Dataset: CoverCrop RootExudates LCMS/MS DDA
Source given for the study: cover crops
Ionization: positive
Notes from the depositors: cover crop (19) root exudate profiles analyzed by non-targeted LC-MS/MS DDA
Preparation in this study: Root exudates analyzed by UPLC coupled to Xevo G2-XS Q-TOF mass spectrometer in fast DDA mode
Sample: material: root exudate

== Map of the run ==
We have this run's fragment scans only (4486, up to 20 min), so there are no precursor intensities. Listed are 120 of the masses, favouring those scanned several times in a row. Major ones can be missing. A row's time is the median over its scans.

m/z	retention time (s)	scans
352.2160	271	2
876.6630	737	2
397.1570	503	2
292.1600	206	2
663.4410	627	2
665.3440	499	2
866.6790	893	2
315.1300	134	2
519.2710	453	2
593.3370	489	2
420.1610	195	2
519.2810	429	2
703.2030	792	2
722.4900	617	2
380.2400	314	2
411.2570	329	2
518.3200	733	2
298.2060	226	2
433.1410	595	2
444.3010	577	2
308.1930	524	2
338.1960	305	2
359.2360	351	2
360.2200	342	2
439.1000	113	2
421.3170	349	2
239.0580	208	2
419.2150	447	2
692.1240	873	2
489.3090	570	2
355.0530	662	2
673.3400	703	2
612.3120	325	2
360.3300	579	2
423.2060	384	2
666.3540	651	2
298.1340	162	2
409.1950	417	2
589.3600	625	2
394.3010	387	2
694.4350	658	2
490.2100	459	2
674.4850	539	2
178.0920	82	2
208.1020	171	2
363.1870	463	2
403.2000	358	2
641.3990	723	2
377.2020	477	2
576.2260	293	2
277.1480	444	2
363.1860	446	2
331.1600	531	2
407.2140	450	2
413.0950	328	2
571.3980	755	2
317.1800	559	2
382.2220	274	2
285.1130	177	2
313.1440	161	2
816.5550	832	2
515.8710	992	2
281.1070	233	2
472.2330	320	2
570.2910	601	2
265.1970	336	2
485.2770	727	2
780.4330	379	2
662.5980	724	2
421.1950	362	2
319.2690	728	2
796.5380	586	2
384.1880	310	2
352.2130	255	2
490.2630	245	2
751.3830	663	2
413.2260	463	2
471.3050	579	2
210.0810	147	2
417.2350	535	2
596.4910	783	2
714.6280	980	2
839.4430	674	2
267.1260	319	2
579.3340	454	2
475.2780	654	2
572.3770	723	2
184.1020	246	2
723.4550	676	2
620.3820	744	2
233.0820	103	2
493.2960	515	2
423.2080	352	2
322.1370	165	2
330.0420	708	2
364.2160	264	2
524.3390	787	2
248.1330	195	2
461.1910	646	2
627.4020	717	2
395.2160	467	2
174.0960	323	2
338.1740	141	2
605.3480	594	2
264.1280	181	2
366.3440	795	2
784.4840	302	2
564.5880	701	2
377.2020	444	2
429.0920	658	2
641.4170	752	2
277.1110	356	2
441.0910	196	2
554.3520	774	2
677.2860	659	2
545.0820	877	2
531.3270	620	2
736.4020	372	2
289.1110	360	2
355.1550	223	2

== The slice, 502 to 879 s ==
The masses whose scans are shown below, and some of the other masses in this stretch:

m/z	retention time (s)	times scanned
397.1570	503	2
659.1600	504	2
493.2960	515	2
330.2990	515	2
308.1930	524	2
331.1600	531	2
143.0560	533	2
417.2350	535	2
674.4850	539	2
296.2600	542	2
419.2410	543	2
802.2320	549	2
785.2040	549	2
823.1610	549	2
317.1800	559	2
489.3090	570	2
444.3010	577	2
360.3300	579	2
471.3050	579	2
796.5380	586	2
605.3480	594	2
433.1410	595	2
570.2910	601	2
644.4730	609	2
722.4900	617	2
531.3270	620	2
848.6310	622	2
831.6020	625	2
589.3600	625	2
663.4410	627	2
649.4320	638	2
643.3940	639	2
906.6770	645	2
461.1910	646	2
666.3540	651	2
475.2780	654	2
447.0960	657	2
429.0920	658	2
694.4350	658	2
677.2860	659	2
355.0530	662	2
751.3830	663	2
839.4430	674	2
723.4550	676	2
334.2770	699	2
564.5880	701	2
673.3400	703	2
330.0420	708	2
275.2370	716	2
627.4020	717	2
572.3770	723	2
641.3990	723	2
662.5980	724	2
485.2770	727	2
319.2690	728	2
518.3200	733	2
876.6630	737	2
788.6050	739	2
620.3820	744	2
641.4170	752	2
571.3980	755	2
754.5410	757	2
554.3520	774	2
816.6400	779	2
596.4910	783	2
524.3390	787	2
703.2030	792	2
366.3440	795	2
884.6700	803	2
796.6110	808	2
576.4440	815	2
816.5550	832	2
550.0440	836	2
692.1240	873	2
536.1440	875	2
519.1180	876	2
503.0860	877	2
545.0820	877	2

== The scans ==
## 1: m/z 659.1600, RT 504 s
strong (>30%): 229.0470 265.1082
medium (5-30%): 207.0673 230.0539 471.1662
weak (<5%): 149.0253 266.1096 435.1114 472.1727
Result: Best ion formula, uncertain: C29H32NaO16+. This scan alone may not settle the call. (p = 0.73).
Peaks:
  265.1082 C14H17O5+
  229.0470 C11H10NaO4+

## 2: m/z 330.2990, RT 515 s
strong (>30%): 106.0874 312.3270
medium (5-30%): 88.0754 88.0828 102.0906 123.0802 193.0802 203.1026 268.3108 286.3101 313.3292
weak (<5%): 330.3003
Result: Best ion formula, uncertain: C19H40NO3+.

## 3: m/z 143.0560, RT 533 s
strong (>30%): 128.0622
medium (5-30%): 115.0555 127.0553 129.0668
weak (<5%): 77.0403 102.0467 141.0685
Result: Best ion formula, uncertain: C4H7N4O2+. Much of the strong signal is not assigned to this ion.

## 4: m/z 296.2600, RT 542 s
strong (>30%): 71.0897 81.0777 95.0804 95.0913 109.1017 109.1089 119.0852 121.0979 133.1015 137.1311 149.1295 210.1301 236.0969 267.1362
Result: Best ion formula, uncertain: C18H34NO2+.

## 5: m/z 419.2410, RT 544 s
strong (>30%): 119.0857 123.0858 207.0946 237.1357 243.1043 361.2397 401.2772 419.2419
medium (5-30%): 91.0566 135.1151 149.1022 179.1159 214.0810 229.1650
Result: Best ion formula, uncertain: C22H36NaO6+. This spectrum alone may not be enough to confirm it.

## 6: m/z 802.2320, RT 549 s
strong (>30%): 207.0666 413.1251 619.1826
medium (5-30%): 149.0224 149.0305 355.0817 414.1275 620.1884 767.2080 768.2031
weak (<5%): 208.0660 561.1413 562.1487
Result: Ion C41H40NO16+, likely [M+NH4]+ of C41H36O16; structure open. (p = 0.74).
Peaks:
  620.1884 C36H30NO9+
  619.1826 C33H31O12+
  562.1487 C33H24NO8+
  355.0817 C19H15O7+
  207.0666 C11H11O4+
  149.0224 C8H5O3+

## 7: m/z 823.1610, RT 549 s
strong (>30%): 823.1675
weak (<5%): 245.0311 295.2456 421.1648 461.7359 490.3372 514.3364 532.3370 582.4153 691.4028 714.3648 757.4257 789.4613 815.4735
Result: Elutes with scan 6, and the two masses fit one molecule, C41H36O16, as [M+NH4]+ there and [M+K]+ here. That would make the ion C41H36KO16+.

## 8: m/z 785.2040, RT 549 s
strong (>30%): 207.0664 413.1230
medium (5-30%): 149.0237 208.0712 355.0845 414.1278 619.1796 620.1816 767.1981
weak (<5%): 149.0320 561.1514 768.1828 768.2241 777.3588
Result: Elutes with scan 6, and the two masses fit one molecule, C41H36O16, as [M+NH4]+ there and [M+H]+ here. So this ion is probably C41H37O16+.
Peaks:
  767.1981 C41H35O15+ loss of H2O
  413.1230 C22H21O8+
  207.0664 C11H11O4+
  149.0237 C8H5O3+

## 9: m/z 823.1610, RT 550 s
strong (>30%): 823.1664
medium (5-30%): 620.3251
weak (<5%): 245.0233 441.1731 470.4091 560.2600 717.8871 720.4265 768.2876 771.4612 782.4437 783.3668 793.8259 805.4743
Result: Elutes with scan 6, and the two masses fit one molecule, C41H36O16, as [M+NH4]+ there and [M+K]+ here. The ion is then C41H36KO16+.

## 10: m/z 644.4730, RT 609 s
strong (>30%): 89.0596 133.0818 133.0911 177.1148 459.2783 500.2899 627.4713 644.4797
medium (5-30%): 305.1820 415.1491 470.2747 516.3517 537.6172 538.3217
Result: Best ion formula, uncertain: C35H66NO9+. This scan alone may not settle the call.

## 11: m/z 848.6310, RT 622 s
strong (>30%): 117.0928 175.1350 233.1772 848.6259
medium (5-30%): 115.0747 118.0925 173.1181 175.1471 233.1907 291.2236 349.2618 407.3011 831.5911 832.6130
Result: Best ion formula, uncertain: C42H90NO15+. (p = 0.74).
Peaks:
  848.6259 precursor
  407.3011 C21H43O7+
  233.1907 C16H25O+
  175.1471 C13H19+
  173.1181 C9H17O3+
  115.0747 C6H11O2+

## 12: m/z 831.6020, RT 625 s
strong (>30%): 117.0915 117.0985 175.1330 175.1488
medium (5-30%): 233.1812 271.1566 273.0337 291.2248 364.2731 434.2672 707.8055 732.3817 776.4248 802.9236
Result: [M+H]+ of C42H86O15; best candidate, uncertain: CC(O)COC(C)COC(C)COC(C)COC(C)COC(C)COC(C)COC(C)COC(C)COC(C)COC(C)COC(C)COC(C)COC(C)CO. This scan alone may not settle the call. (p = 0.67).
Peaks:
  271.1566 C14H23O5+
  175.1488 C13H19+
  175.1330 C9H19O3+
  117.0915 C6H13O2+
Ranked candidates for C42H86O15 [M+H]+:
  CC(O)COC(C)COC(C)COC(C)COC(C)COC(C)COC(C)COC(C)COC(C)COC(C)COC(C)COC(C)COC(C)COC(C)CO, p=0.67
  none of these, p=0.33

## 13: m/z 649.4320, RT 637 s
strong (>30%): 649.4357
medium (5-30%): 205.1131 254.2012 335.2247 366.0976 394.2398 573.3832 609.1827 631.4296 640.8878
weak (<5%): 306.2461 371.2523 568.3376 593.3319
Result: Best ion formula, uncertain: C35H62NaO9+. Another ion of the same compound would help confirm this.

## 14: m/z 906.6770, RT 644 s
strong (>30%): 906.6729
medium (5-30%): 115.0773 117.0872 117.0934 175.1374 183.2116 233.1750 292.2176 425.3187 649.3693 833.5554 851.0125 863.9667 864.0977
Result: Best ion formula, uncertain: C45H96NO16+. This scan alone may not settle the call.

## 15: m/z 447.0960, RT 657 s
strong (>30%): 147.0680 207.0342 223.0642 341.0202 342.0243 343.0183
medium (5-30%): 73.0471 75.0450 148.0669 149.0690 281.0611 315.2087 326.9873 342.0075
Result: Reads as siloxane background ion. This scan alone may not settle the call. (p = 0.93)

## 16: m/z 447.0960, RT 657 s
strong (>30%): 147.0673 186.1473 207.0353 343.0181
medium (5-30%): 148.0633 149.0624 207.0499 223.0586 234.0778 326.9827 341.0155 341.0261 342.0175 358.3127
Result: Reads as siloxane background ion. This scan alone may not settle the call. (p = 0.92)

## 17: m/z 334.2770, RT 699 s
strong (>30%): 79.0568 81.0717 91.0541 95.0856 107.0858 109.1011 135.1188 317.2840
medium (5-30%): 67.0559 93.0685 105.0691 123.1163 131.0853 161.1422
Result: Best ion formula, uncertain: C21H36NO2+. (p = 0.66).
Peaks:
  131.0853 C10H11+
  123.1163 C9H15+
  109.1011 C8H13+
  107.0858 C8H11+
  105.0691 C8H9+
  95.0856 C7H11+
  93.0685 C7H9+
  91.0541 C7H7+

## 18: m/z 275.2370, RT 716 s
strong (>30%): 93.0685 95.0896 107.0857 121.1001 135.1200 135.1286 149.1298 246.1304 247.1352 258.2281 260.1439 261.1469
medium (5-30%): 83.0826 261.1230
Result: Best ion formula, uncertain: C19H31O+. Much of the strong signal is not assigned to this ion.

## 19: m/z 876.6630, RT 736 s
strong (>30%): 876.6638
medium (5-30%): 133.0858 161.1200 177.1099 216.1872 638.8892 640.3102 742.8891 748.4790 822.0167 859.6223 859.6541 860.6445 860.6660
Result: Best ion formula, uncertain: C44H94NO15+. This spectrum alone may not be enough to confirm it.

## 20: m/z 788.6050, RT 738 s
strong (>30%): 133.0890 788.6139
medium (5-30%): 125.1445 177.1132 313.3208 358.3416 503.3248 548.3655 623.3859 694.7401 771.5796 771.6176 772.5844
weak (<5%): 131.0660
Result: Best ion formula, uncertain: C40H86NO13+. This scan alone may not settle the call.

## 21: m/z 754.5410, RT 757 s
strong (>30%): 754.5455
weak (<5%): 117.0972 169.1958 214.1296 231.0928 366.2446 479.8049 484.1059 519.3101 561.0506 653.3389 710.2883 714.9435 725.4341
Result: Best ion formula, uncertain: C42H77NO8P+. This scan alone may not settle the call.

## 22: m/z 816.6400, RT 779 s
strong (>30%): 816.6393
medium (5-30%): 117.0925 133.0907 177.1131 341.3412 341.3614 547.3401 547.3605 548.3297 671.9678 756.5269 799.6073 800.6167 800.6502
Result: Best ion formula, uncertain: C42H90NO13+. This scan alone may not settle the call.

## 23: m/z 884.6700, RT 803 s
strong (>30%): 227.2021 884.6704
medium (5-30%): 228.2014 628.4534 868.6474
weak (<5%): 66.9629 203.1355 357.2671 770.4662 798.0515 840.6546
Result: [M+NH4]+ of C46H90O14; probably CCCCCCCCCCCC(=O)OCCOCCOCCOCCOCCOCCOCCOCCOCCOCCOCCOC(=O)CCCCCCCCCCC or a near isomer. This scan alone may not settle the call. (p = 0.72).
Peaks:
  884.6704 precursor
  227.2021 C14H27O2+

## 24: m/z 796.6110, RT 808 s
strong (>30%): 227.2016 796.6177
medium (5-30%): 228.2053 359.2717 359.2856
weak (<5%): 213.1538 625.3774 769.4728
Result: Tentatively CCCCCCCCCCCC(=O)OCCOCCOCCOCCOCCOCCOCCOCCOCCOC(=O)CCCCCCCCCCC or a related isomer (C42H82O12, [M+NH4]+). (p = 0.53).
Peaks:
  796.6177 precursor
  359.2717 C27H35+
  227.2016 C14H27O2+

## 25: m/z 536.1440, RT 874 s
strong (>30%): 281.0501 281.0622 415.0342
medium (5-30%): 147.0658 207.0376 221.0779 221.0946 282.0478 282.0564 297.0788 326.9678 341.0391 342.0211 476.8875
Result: Reads as siloxane background ion. (p = 0.95)

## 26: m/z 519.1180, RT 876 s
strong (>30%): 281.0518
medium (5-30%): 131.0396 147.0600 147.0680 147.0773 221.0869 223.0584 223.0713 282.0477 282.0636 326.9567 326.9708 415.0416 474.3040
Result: Reads as siloxane background ion. (p = 0.95)

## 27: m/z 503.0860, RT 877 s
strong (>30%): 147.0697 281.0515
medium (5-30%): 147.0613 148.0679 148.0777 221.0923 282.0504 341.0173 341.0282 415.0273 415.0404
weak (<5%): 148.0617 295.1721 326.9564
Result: Reads as siloxane background ion. (p = 0.95)

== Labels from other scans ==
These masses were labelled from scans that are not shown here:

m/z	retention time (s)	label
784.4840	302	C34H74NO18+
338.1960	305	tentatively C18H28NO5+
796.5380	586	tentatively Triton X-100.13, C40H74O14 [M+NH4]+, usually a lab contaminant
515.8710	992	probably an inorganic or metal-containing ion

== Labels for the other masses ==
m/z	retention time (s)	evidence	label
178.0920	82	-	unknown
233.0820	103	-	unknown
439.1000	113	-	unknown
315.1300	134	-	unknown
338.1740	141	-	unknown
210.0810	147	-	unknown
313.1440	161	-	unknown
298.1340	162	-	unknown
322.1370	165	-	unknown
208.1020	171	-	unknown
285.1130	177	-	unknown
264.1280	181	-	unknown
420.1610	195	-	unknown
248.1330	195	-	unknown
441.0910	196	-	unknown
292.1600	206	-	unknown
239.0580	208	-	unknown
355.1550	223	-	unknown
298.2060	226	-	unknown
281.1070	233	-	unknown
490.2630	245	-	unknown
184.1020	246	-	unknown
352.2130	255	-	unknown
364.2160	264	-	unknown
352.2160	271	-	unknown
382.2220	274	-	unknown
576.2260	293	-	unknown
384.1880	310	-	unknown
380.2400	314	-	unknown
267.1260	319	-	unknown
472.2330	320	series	likely an ethoxylated polymer, one of a series 44.026 Da apart in neutral mass
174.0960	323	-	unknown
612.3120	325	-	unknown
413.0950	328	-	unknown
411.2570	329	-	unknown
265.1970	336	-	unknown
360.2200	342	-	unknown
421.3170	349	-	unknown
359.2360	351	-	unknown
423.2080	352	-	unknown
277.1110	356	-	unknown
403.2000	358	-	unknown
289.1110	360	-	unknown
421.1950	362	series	likely an ethoxylated polymer, one of a series 44.026 Da apart in neutral mass
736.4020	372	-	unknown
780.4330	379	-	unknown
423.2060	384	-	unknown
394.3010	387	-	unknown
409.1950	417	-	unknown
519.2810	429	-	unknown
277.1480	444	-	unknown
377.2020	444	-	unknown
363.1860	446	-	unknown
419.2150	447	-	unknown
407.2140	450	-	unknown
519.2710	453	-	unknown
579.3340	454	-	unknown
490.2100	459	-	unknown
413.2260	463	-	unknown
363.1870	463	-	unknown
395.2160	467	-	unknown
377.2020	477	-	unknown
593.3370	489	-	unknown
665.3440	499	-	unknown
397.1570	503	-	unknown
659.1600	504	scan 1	tentatively C29H32NaO16+
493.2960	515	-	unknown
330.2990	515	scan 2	tentatively C19H40NO3+
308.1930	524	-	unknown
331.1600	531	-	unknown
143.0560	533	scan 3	tentatively C4H7N4O2+ (the spectrum may be mixed)
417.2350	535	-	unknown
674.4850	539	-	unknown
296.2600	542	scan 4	tentatively C18H34NO2+
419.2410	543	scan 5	tentatively C22H36NaO6+
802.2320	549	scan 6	probably C41H36O16 [M+NH4]+
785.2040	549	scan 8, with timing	probably [M+H]+ of the molecule that gives 802.2320 (C41H36O16)
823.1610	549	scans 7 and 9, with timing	probably [M+K]+ of the molecule that gives 802.2320 (C41H36O16)
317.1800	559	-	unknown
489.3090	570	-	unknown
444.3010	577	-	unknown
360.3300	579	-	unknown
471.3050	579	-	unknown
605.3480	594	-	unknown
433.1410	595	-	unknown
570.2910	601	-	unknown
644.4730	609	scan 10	tentatively C35H66NO9+
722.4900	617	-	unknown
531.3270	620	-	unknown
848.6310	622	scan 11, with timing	probably [M+NH4]+ of the molecule that gives 831.6020 (C42H86O15), usually a lab contaminant
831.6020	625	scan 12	tentatively CC(O)COC(C)COC(C)COC(C)COC(C)COC(C)COC(C)COC(C)COC(C)COC(C)COC(C)COC(C)COC(C)COC(C)CO, C42H86O15 [M+H]+, usually a lab contaminant
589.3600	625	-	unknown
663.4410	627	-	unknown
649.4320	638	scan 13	tentatively C35H62NaO9+
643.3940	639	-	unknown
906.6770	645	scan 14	tentatively C45H96NO16+
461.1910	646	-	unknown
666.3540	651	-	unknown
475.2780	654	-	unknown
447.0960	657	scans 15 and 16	probably a siloxane background ion
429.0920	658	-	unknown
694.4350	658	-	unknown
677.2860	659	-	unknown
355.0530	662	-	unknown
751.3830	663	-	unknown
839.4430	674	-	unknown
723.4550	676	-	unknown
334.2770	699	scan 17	tentatively C21H36NO2+
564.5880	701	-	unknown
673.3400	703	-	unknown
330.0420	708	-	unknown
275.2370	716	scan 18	tentatively C19H31O+ (the spectrum may be mixed)
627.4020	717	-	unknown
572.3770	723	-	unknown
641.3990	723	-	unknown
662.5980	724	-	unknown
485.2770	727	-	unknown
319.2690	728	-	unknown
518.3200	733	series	likely an ethoxylated polymer, one of a series 44.026 Da apart in neutral mass
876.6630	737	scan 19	tentatively C44H94NO15+
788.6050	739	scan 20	tentatively C40H86NO13+
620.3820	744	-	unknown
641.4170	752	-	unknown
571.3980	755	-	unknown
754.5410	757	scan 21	tentatively C42H77NO8P+
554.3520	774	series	likely an ethoxylated polymer, one of a series 44.026 Da apart in neutral mass
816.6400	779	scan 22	tentatively C42H90NO13+
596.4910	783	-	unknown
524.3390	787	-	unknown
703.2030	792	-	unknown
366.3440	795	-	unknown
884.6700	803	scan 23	likely CCCCCCCCCCCC(=O)OCCOCCOCCOCCOCCOCCOCCOCCOCCOCCOCCOC(=O)CCCCCCCCCCC or an isomer, C46H90O14 [M+NH4]+, usually a lab contaminant
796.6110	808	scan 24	tentatively CCCCCCCCCCCC(=O)OCCOCCOCCOCCOCCOCCOCCOCCOCCOC(=O)CCCCCCCCCCC or an isomer, C42H82O12 [M+NH4]+, usually a lab contaminant
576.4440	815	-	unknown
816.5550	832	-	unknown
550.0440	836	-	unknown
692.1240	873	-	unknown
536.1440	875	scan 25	probably a siloxane background ion
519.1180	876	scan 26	probably a siloxane background ion
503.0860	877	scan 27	probably a siloxane background ion
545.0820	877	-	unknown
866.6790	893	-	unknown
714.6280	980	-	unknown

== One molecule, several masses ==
- At 549 s, 3 masses probably come from one molecule, C41H36O16: 802.2320 [M+NH4]+, 785.2040 [M+H]+ and 823.1610 [M+K]+.
- At 625 s, 2 masses probably come from one molecule, tentatively CC(O)COC(C)COC(C)COC(C)COC(C)COC(C)COC(C)COC(C)COC(C)COC(C)COC(C)COC(C)COC(C)COC(C)CO (C42H86O15), usually a lab contaminant: 831.6020 [M+H]+ and 848.6310 [M+NH4]+.